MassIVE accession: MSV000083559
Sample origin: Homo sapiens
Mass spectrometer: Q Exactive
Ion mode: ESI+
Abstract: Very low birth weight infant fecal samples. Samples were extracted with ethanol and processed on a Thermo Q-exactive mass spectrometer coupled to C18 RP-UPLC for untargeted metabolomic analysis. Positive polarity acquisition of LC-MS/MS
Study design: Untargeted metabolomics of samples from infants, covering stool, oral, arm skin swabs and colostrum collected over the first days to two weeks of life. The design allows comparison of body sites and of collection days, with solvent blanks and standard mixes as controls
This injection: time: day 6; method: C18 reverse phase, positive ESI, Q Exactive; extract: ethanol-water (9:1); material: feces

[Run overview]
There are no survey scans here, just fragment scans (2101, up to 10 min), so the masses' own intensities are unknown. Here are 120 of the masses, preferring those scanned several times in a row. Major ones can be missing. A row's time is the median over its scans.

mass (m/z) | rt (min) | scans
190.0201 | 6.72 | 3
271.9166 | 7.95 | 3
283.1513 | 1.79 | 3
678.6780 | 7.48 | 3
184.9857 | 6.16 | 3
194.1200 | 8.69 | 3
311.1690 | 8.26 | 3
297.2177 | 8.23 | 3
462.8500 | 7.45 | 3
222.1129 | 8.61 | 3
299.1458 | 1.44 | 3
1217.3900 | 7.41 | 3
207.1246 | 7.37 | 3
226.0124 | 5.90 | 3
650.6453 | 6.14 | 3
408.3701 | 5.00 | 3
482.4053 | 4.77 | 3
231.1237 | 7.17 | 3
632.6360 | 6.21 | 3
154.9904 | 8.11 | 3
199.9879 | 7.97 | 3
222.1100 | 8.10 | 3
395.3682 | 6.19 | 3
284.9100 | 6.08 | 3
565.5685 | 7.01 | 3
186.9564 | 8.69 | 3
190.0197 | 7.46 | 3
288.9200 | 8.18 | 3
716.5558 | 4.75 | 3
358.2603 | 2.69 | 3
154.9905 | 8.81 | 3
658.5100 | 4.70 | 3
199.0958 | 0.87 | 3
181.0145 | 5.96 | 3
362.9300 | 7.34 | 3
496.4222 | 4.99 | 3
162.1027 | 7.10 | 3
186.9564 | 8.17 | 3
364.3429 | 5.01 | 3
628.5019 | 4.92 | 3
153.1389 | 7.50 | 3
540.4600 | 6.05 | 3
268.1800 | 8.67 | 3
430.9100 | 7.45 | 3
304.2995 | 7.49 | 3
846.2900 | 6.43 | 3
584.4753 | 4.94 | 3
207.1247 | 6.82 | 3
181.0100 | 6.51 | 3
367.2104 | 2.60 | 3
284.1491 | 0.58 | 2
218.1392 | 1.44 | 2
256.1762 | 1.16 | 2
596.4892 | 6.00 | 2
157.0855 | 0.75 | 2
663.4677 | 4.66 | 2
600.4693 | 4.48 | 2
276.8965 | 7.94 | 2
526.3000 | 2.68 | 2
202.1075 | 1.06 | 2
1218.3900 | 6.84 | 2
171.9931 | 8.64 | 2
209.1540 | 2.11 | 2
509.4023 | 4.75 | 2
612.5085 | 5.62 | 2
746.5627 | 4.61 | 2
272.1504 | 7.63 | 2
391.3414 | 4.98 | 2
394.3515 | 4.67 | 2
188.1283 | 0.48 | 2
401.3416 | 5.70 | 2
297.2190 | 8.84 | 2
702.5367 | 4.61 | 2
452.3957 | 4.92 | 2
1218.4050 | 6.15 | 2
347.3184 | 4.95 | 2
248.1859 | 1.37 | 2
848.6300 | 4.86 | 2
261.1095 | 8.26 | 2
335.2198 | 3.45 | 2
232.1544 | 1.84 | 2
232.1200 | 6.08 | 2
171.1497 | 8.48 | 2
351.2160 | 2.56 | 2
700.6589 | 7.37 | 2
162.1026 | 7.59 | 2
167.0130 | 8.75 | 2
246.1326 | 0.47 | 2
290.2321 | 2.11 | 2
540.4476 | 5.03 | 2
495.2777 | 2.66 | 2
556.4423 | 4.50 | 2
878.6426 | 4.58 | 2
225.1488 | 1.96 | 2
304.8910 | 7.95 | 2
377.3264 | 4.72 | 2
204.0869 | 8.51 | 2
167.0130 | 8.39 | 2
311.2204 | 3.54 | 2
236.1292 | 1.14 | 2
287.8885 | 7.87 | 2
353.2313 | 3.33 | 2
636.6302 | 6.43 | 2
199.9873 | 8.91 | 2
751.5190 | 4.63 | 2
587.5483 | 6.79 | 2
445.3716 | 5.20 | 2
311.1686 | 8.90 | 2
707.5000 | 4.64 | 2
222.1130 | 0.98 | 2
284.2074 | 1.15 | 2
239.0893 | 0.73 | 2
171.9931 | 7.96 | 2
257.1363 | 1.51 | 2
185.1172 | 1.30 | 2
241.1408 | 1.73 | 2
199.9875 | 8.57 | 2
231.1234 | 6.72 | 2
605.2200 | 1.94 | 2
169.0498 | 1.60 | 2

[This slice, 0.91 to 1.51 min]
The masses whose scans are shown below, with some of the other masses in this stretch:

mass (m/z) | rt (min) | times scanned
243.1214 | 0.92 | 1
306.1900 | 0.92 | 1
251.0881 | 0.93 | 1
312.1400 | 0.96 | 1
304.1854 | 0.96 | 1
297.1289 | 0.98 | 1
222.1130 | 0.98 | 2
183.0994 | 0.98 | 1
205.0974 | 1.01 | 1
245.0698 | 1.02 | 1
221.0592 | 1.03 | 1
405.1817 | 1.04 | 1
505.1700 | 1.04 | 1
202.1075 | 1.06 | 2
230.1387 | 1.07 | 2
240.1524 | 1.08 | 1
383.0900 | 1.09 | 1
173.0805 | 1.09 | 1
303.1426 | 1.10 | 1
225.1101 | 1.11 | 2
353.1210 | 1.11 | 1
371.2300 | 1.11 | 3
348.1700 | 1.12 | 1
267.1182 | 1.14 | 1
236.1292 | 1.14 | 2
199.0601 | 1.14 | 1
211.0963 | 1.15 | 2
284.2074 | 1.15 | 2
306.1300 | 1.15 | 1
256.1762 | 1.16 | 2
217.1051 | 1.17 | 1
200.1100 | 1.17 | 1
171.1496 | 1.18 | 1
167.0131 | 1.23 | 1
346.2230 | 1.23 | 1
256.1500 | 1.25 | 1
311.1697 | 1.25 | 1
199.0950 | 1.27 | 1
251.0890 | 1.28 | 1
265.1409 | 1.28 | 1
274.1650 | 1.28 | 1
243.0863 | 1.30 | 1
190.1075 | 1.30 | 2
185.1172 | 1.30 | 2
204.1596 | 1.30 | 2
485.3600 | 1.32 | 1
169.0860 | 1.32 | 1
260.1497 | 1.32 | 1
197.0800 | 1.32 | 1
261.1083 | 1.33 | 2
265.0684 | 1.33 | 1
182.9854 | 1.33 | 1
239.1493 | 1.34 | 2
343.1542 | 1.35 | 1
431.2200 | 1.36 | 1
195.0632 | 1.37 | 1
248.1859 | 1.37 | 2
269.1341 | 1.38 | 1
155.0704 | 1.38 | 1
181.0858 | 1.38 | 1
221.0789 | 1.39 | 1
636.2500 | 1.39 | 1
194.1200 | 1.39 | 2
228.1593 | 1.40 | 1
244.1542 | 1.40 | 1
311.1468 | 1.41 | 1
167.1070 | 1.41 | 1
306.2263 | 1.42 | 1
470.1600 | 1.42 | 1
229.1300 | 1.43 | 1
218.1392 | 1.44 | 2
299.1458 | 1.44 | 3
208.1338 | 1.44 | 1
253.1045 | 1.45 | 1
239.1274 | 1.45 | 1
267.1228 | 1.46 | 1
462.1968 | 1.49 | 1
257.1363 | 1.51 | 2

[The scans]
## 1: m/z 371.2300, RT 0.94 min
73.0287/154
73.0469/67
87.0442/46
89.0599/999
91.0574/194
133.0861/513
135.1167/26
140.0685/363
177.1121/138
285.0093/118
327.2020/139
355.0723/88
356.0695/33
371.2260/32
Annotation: [M+H]+ of C16H34O9; best candidate, uncertain: Octaethylene glycol, OCCOCCOCCOCCOCCOCCOCCOCCO. Confidence 0.51. Class: Organooxygen compounds.
Ranked candidates for C16H34O9 [M+H]+:
  51% Octaethylene glycol, OCCOCCOCCOCCOCCOCCOCCOCCO
  49% other
Peak assignments:
  73.0287 C3H5O2+
  87.0442 C4H7O2+
  89.0599 C4H9O2+
  133.0861 C6H13O3+
  177.1121 C8H17O4+
  327.2020 C14H31O8+ (loss of C2H4O)
  371.2260 precursor

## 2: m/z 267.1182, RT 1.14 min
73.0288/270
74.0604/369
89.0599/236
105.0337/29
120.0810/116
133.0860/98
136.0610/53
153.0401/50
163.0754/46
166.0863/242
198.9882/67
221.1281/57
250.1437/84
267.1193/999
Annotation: Candidate ion formulas, none certain: C9H19N2O7+, score 0.09. Fragments with one fitting formula: 120.0810 C8H10N+, 89.0599 C4H9O2+, 74.0604 C3H8NO+, 73.0288 C3H5O2+. Often a marker: 120.0810 (phenylalanine immonium), 89.0599 (polyethylene glycol unit); isomers are possible.

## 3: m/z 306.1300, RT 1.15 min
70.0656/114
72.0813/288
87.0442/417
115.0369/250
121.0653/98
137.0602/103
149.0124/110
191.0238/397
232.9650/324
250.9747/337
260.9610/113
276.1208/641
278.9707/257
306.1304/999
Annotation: Losses from the precursor: CH2O to 276.1208. Fragments with one fitting formula: 121.0653 C8H9O+, 87.0442 C4H7O2+, 72.0813 C4H10N+, 70.0656 C4H8N+. Often a marker: 70.0656 (proline immonium); isomers are possible.

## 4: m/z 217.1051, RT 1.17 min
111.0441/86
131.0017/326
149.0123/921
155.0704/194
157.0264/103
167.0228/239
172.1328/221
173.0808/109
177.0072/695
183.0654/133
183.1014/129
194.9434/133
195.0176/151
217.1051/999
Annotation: Tentative composition C9H14N4NaO+. A better scan would help confirm this. Much of the strong signal is not assigned to this ion.

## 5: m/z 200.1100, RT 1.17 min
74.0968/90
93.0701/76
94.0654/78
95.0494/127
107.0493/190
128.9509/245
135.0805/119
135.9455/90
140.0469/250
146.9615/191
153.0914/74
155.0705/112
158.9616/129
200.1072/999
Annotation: Ion C13H14NO+, likely [M+H]+ of C13H13NO; structure open.

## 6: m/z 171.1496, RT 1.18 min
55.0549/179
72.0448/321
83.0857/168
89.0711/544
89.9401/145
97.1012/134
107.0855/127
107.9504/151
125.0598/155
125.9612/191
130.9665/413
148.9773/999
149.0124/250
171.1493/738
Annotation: Tentative composition C9H19N2O+.

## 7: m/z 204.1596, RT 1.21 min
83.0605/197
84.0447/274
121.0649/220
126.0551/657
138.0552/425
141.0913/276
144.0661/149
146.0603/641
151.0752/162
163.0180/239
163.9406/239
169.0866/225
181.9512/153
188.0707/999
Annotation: Tentative composition C10H22NO3+. A better scan would help confirm this. Much of the strong signal is not assigned to this ion.

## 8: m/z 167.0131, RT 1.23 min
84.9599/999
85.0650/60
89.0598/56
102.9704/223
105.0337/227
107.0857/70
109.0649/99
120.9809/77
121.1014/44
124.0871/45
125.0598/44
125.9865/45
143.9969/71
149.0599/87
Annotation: Likely inorganic or metal-containing ion. A better scan would help confirm this. Confidence 0.78.

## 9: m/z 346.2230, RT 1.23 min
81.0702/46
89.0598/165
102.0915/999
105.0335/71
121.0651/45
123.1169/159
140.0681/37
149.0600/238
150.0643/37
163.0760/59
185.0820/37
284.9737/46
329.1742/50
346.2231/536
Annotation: Tentative composition C17H32NO6+. Confidence 0.56.
Peak assignments:
  81.0702 C6H9+
  89.0598 C4H9O2+
  102.0915 C5H12NO+
  105.0335 C7H5O+
  121.0651 C8H9O+
  123.1169 C9H15+
  149.0600 C9H9O2+
  163.0760 C10H11O2+
  346.2231 precursor

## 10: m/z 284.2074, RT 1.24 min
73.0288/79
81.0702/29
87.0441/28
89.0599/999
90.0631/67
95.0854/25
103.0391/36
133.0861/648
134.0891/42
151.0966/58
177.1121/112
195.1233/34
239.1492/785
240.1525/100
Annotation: [M+NH4]+ of C12H26O6; best candidate, uncertain: 3,6,9,12,15-Pentaoxaheptadecan-1-ol, CCOCCOCCOCCOCCOCCO. Confidence 0.55. Class: Organooxygen compounds.
Ranked candidates for C12H26O6 [M+NH4]+:
  55% 3,6,9,12,15-Pentaoxaheptadecan-1-ol, CCOCCOCCOCCOCCOCCO
  45% other
Peak assignments:
  73.0288 C3H5O2+
  89.0599 C4H9O2+
  133.0861 C6H13O3+
  151.0966 C6H15O4+
  239.1492 C10H23O6+ (loss of C2H7N)

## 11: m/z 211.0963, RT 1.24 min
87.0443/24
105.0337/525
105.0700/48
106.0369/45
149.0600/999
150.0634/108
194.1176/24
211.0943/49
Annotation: [M+H]+ of C11H14O4; a weak lead is 2-(2-Hydroxyethoxy)ethyl benzoate, O=C(OCCOCCO)c1ccccc1 or something close to it. Confidence 0.52. Class: Benzene and substituted derivatives.
Ranked candidates for C11H14O4 [M+H]+:
  44% 2-(2-Hydroxyethoxy)ethyl benzoate, O=C(OCCOCCO)c1ccccc1
  56% other
Peak assignments:
  105.0337 C7H5O+
  105.0700 C8H9+
  149.0600 C9H9O2+ (loss of C2H6O2)
  211.0943 precursor

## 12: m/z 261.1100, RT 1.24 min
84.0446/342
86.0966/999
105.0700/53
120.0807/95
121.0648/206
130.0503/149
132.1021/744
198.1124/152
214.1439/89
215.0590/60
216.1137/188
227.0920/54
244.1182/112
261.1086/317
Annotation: Fragments with one fitting formula: 130.0503 C5H8NO3+, 120.0807 C8H10N+, 105.0700 C8H9+, 86.0966 C5H12N+, 84.0446 C4H6NO+. Often a marker: 86.0966 (leucine or isoleucine immonium), 84.0446 (glutamate or glutamine fragment); isomers are possible.

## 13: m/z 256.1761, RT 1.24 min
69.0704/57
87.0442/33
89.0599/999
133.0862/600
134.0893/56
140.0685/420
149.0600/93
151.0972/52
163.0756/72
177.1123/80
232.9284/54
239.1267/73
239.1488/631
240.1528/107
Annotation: [M+NH4]+ of C10H22O6, probably pentaethylene glycol, OCCOCCOCCOCCOCCO. Confidence 0.80. Class: Organooxygen compounds.
Ranked candidates for C10H22O6 [M+NH4]+:
  80% pentaethylene glycol, OCCOCCOCCOCCOCCO
  20% other
Peak assignments:
  69.0704 C5H9+
  89.0599 C4H9O2+ (*CCOCCO)
  133.0862 C6H13O3+ (*CCOCCOCCO)
  151.0972 C6H15O4+ (*OCCOCCOCCO)
  177.1123 C8H17O4+ (*CCOCCOCCOCCO)
  239.1488 C10H23O6+ (loss of NH3)

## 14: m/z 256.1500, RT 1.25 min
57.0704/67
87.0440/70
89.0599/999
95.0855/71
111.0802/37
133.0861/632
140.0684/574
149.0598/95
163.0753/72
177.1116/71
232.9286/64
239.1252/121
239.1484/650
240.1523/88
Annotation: Candidate ion formulas, none certain: C8H22N3O6+, score 0.10. Fragments with one fitting formula: 89.0599 C4H9O2+, 87.0440 C4H7O2+, 57.0704 C4H9+. Often a marker: 89.0599 (polyethylene glycol unit); isomers are possible.

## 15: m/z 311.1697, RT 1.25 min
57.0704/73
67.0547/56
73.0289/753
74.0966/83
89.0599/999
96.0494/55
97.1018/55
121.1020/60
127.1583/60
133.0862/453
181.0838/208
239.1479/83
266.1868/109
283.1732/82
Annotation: [M+H]+ of C13H26O8; a weak lead is O=COCCOCCOCCOCCOCCOCCO or something close to it. Confidence 0.52. Class: Carboxylic acids and derivatives.
Ranked candidates for C13H26O8 [M+H]+:
  40% O=COCCOCCOCCOCCOCCOCCO
  3% O=C(O)CCOCCOCCOCCOCCOCCO
  57% other
Peak assignments:
  57.0704 C4H9+
  67.0547 C5H7+
  73.0289 C3H5O2+
  89.0599 C4H9O2+
  97.1018 C7H13+
  121.1020 C9H13+
  133.0862 C6H13O3+
  239.1479 C10H23O6+ (loss of C3H4O2)

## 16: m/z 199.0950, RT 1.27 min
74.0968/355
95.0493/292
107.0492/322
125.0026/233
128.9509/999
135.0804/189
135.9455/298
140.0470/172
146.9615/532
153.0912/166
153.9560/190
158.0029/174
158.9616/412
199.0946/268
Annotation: No annotation.

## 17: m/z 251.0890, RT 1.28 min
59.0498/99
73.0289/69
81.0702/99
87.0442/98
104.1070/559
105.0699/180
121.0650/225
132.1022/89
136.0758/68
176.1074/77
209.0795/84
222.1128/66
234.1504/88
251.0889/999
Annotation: Losses from the precursor: C2H2O to 209.0795. Fragments with one fitting formula: 132.1022 C6H14NO2+, 105.0699 C8H9+, 104.1070 C5H14NO+, 87.0442 C4H7O2+, 81.0702 C6H9+, 73.0289 C3H5O2+, 59.0498 C3H7O+. Often a marker: 104.1070 (choline); isomers are possible.

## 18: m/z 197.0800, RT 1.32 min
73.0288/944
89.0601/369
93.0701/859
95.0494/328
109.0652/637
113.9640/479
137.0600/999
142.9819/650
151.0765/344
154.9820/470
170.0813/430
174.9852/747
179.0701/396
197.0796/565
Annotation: Tentative composition C10H13O4+. Confidence 0.84.
Ranked candidates for C10H12O4 [M+H]+:
  22% Cantharidin, CC12C(=O)OC(=O)C1(C)C1CCC2O1
  78% other
Peak assignments:
  73.0288 C3H5O2+
  89.0601 C4H9O2+
  93.0701 C7H9+
  95.0494 C6H7O+
  109.0652 C7H9O+ (loss of C3H4O3)
  137.0600 C8H9O2+ (loss of C2H4O2)
  151.0765 C9H11O2+ (loss of CH2O2)
  179.0701 C10H11O3+ (loss of H2O)
  197.0796 precursor

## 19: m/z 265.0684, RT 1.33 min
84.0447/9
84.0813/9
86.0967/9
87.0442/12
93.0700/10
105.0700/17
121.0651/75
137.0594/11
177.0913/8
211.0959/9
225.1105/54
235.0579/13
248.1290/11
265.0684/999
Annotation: Losses from the precursor: CH2O to 235.0579. Fragments with one fitting formula: 121.0651 C8H9O+, 105.0700 C8H9+, 93.0700 C7H9+, 87.0442 C4H7O2+, 86.0967 C5H12N+, 84.0813 C5H10N+, 84.0447 C4H6NO+.

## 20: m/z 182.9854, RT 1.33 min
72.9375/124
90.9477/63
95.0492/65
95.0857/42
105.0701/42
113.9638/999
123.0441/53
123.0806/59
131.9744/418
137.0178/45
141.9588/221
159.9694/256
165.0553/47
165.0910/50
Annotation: Likely inorganic or metal-containing ion. Confidence 0.80.

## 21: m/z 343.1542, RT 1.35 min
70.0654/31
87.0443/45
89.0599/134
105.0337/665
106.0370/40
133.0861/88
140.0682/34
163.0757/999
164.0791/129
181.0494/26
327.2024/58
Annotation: [M+H]+ of C20H22O5; best candidate, uncertain: Di(propylene glycol) dibenzoate, CC(COCC(C)OC(=O)c1ccccc1)OC(=O)c1ccccc1. Confidence 0.60. Class: Benzene and substituted derivatives.
Ranked candidates for C20H22O5 [M+H]+:
  60% Di(propylene glycol) dibenzoate, CC(COCC(C)OC(=O)c1ccccc1)OC(=O)c1ccccc1
  11% 2-(2-benzoyloxypropoxy)propyl benzoate, CC(COC(=O)c1ccccc1)OCC(C)OC(=O)c1ccccc1
  10% 3-(3-benzoyloxypropoxy)propyl benzoate, O=C(OCCCOCCCOC(=O)c1ccccc1)c1ccccc1
  9% 2-(1-benzoyloxypropan-2-yloxy)propyl benzoate, CC(COC(=O)c1ccccc1)OC(C)COC(=O)c1ccccc1
  10% other
Peak assignments:
  87.0443 C4H7O2+
  105.0337 C7H5O+
  163.0757 C10H11O2+

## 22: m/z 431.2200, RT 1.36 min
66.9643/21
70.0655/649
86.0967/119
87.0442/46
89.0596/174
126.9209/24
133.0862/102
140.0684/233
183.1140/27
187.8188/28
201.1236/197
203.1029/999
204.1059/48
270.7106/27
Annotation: Fragments with one fitting formula: 89.0596 C4H9O2+, 86.0967 C5H12N+, 70.0655 C4H8N+. Often a marker: 89.0596 (polyethylene glycol unit), 70.0655 (proline immonium); isomers are possible.

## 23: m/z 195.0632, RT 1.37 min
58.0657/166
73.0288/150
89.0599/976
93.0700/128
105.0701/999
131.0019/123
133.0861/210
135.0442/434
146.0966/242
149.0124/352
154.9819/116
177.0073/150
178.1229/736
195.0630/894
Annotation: Tentative composition C8H12NaO4+. Confidence 0.79.
Peak assignments:
  73.0288 C3H5O2+
  89.0599 C4H9O2+
  93.0700 C7H9+
  135.0442 C8H7O2+
  195.0630 precursor

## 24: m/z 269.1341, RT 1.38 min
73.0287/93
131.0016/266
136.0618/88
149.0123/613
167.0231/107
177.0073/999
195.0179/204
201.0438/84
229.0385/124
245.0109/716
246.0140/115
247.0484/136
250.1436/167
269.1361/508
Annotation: Fragments with one fitting formula: 73.0287 C3H5O2+.

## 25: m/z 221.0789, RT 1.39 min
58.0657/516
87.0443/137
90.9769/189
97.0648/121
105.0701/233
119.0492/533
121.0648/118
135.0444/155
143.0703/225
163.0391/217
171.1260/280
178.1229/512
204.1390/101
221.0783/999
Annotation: Ion C10H14NaO4+, likely [M+Na]+ of C10H14O4; structure open.

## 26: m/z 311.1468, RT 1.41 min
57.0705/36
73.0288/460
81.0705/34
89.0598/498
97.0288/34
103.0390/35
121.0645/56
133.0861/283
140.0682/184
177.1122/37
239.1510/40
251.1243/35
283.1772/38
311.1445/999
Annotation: Fragments with one fitting formula: 103.0390 C4H7O3+, 97.0288 C5H5O2+, 89.0598 C4H9O2+, 81.0705 C6H9+, 73.0288 C3H5O2+, 57.0705 C4H9+. Often a marker: 89.0598 (polyethylene glycol unit); isomers are possible.

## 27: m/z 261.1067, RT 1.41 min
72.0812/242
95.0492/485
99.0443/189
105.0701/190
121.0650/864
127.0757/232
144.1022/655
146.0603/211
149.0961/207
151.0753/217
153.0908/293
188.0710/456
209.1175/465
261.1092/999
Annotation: Fragments with one fitting formula: 144.1022 C7H14NO2+, 127.0757 C7H11O2+, 105.0701 C8H9+, 72.0812 C4H10N+.

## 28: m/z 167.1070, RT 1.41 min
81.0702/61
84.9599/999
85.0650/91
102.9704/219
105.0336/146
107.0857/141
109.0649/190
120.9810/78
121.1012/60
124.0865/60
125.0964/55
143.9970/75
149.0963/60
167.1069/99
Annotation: Ion C10H15O2+, likely [M+H]+ of C10H14O2; structure open. Much of the strong signal is not assigned to this ion.

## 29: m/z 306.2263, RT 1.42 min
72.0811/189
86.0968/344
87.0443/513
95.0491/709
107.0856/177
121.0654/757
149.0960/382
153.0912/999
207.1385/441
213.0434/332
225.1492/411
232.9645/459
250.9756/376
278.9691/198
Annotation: Tentative composition C15H32NO5+. A better scan would help confirm this. Confidence 0.58.
Peak assignments:
  87.0443 C4H7O2+
  95.0491 C6H7O+
  107.0856 C8H11+
  121.0654 C8H9O+
  149.0960 C10H13O+
  153.0912 C9H13O2+
  207.1385 C13H19O2+
  225.1492 C13H21O3+

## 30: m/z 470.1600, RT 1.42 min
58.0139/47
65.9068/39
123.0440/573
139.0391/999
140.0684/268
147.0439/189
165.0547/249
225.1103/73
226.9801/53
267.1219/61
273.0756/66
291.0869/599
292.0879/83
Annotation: Candidate ion formulas, none certain: C23H29NNaO6S+, score 0.09.

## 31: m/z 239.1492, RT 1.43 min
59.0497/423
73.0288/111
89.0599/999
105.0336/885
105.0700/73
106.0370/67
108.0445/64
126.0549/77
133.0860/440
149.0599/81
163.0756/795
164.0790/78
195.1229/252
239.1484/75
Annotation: [M+H]+ of C10H22O6; a weak lead is pentaethylene glycol, OCCOCCOCCOCCOCCO or something close to it. Confidence 0.62.
Ranked candidates for C10H22O6 [M+H]+:
  26% pentaethylene glycol, OCCOCCOCCOCCOCCO
  74% other
Peak assignments:
  59.0497 C3H7O+
  73.0288 C3H5O2+
  89.0599 C4H9O2+
  105.0336 C7H5O+
  105.0700 C8H9+
  133.0860 C6H13O3+
  195.1229 C8H19O5+ (loss of C2H4O)
  239.1484 precursor

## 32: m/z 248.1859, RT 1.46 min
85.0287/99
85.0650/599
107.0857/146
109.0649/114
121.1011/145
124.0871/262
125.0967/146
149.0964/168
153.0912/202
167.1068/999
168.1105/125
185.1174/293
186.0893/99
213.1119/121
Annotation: Ion C12H26NO4+, likely [M+NH4]+ of C12H22O4; structure open. Confidence 0.82.
Peak assignments:
  85.0287 C4H5O2+
  85.0650 C5H9O+
  107.0857 C8H11+
  109.0649 C7H9O+
  121.1011 C9H13+
  125.0967 C8H13O+
  149.0964 C10H13O+
  153.0912 C9H13O2+
  167.1068 C10H15O2+
  185.1174 C10H17O3+

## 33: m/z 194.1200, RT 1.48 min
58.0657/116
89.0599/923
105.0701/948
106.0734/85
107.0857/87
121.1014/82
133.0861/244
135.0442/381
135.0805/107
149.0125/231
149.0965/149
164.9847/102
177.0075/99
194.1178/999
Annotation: Ion C11H16NO2+, likely [M+H]+ of C11H15NO2; structure open. Confidence 0.80.
Peak assignments:
  58.0657 C3H8N+
  105.0701 C8H9+ (loss of C3H7NO2)
  107.0857 C8H11+ (loss of C3H5NO2)
  121.1014 C9H13+ (loss of C2H3NO2)
  135.0442 C8H7O2+ (loss of C3H9N)
  135.0805 C9H11O+ (loss of C2H5NO)
  149.0965 C10H13O+ (loss of CH3NO)
  194.1178 precursor

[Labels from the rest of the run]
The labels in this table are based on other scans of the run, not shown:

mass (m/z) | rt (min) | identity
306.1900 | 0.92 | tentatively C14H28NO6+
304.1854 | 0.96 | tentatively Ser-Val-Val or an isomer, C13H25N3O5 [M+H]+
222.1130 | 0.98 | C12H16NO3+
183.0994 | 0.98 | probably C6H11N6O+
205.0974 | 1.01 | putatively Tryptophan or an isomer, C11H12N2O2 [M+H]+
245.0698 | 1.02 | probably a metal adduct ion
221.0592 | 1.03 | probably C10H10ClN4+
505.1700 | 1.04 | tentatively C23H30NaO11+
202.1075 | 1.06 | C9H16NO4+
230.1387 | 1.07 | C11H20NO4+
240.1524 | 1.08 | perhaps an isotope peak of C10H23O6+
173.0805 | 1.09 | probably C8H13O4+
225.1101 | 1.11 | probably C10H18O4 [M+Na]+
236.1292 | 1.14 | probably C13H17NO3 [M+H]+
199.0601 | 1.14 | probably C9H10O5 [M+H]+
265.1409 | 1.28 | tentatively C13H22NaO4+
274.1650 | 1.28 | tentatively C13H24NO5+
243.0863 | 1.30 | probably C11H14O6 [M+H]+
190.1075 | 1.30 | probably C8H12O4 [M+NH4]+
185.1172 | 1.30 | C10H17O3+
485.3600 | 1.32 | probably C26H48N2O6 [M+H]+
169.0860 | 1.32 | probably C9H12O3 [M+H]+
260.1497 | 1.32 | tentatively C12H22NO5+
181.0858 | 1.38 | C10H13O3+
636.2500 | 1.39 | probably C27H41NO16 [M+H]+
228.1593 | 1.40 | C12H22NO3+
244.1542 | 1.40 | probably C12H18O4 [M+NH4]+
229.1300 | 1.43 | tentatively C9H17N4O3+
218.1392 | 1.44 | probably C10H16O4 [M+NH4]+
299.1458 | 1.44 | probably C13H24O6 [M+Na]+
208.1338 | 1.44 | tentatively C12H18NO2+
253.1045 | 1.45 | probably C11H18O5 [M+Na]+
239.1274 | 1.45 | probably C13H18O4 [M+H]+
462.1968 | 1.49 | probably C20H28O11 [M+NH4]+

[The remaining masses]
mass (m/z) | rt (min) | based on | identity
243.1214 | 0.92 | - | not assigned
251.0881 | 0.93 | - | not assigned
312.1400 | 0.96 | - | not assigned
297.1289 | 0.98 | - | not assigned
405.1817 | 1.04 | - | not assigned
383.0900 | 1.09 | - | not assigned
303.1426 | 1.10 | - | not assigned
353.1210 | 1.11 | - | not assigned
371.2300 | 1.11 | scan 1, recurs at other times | tentatively Octaethylene glycol, C16H34O9 [M+H]+, usually a lab contaminant (perhaps background, or a peak's tail)
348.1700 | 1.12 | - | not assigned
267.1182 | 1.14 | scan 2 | not assigned
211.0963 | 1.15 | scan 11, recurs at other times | tentatively 2-(2-Hydroxyethoxy)ethyl benzoate or an isomer, C11H14O4 [M+H]+, usually a lab contaminant (perhaps background, or a peak's tail)
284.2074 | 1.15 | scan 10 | tentatively 3,6,9,12,15-Pentaoxaheptadecan-1-ol, C12H26O6 [M+NH4]+, usually a lab contaminant
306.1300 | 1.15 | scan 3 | not assigned
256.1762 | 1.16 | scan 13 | likely pentaethylene glycol, C10H22O6 [M+NH4]+, usually a lab contaminant
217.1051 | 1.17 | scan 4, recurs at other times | tentatively C9H14N4NaO+ (the spectrum may be mixed) (perhaps background, or a peak's tail)
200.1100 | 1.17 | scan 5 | probably C13H13NO [M+H]+
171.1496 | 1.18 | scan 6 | tentatively C9H19N2O+
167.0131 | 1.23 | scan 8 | probably an inorganic or metal-containing ion
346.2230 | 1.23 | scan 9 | tentatively C17H32NO6+
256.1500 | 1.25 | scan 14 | not assigned
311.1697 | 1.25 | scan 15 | tentatively O=COCCOCCOCCOCCOCCOCCO or an isomer, C13H26O8 [M+H]+, usually a lab contaminant
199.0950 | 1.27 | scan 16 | not assigned
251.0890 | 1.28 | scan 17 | not assigned
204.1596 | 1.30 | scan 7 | tentatively C10H22NO3+ (the spectrum may be mixed)
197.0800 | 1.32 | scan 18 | tentatively C10H13O4+
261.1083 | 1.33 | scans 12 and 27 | not assigned
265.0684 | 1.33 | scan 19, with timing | probably [M+Na]+ of the molecule that gives 243.0863 (C11H14O6)
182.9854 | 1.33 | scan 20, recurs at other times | probably an inorganic or metal-containing ion (perhaps background, or a peak's tail)
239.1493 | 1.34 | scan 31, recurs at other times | tentatively pentaethylene glycol or an isomer, C10H22O6 [M+H]+, usually a lab contaminant (perhaps background, or a peak's tail)
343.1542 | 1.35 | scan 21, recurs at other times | tentatively Di(propylene glycol) dibenzoate, C20H22O5 [M+H]+, usually a lab contaminant (perhaps background, or a peak's tail)
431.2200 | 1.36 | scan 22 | not assigned
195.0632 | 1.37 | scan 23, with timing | probably [M+Na]+ of the molecule that gives 190.1075 (C8H12O4)
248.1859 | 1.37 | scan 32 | probably C12H22O4 [M+NH4]+
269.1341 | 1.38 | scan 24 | not assigned
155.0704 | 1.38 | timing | probably [M+H-H2O]+ of the molecule that gives 190.1075 (C8H12O4)
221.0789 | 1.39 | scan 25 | probably C10H14O4 [M+Na]+
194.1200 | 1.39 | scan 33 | probably C11H15NO2 [M+H]+
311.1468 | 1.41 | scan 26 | not assigned
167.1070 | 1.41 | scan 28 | probably C10H14O2 [M+H]+ (the spectrum may be mixed)
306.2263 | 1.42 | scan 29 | tentatively C15H32NO5+
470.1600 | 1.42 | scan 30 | not assigned
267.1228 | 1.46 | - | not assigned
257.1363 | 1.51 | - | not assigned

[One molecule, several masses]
- At 1.30 min, 2 masses probably come from one molecule, C11H14O6: 243.0863 [M+H]+ and 265.0684 [M+Na]+.
- At 1.30 min, 3 masses probably come from one molecule, C8H12O4: 190.1075 [M+NH4]+, 195.0632 [M+Na]+ and 155.0704 [M+H-H2O]+.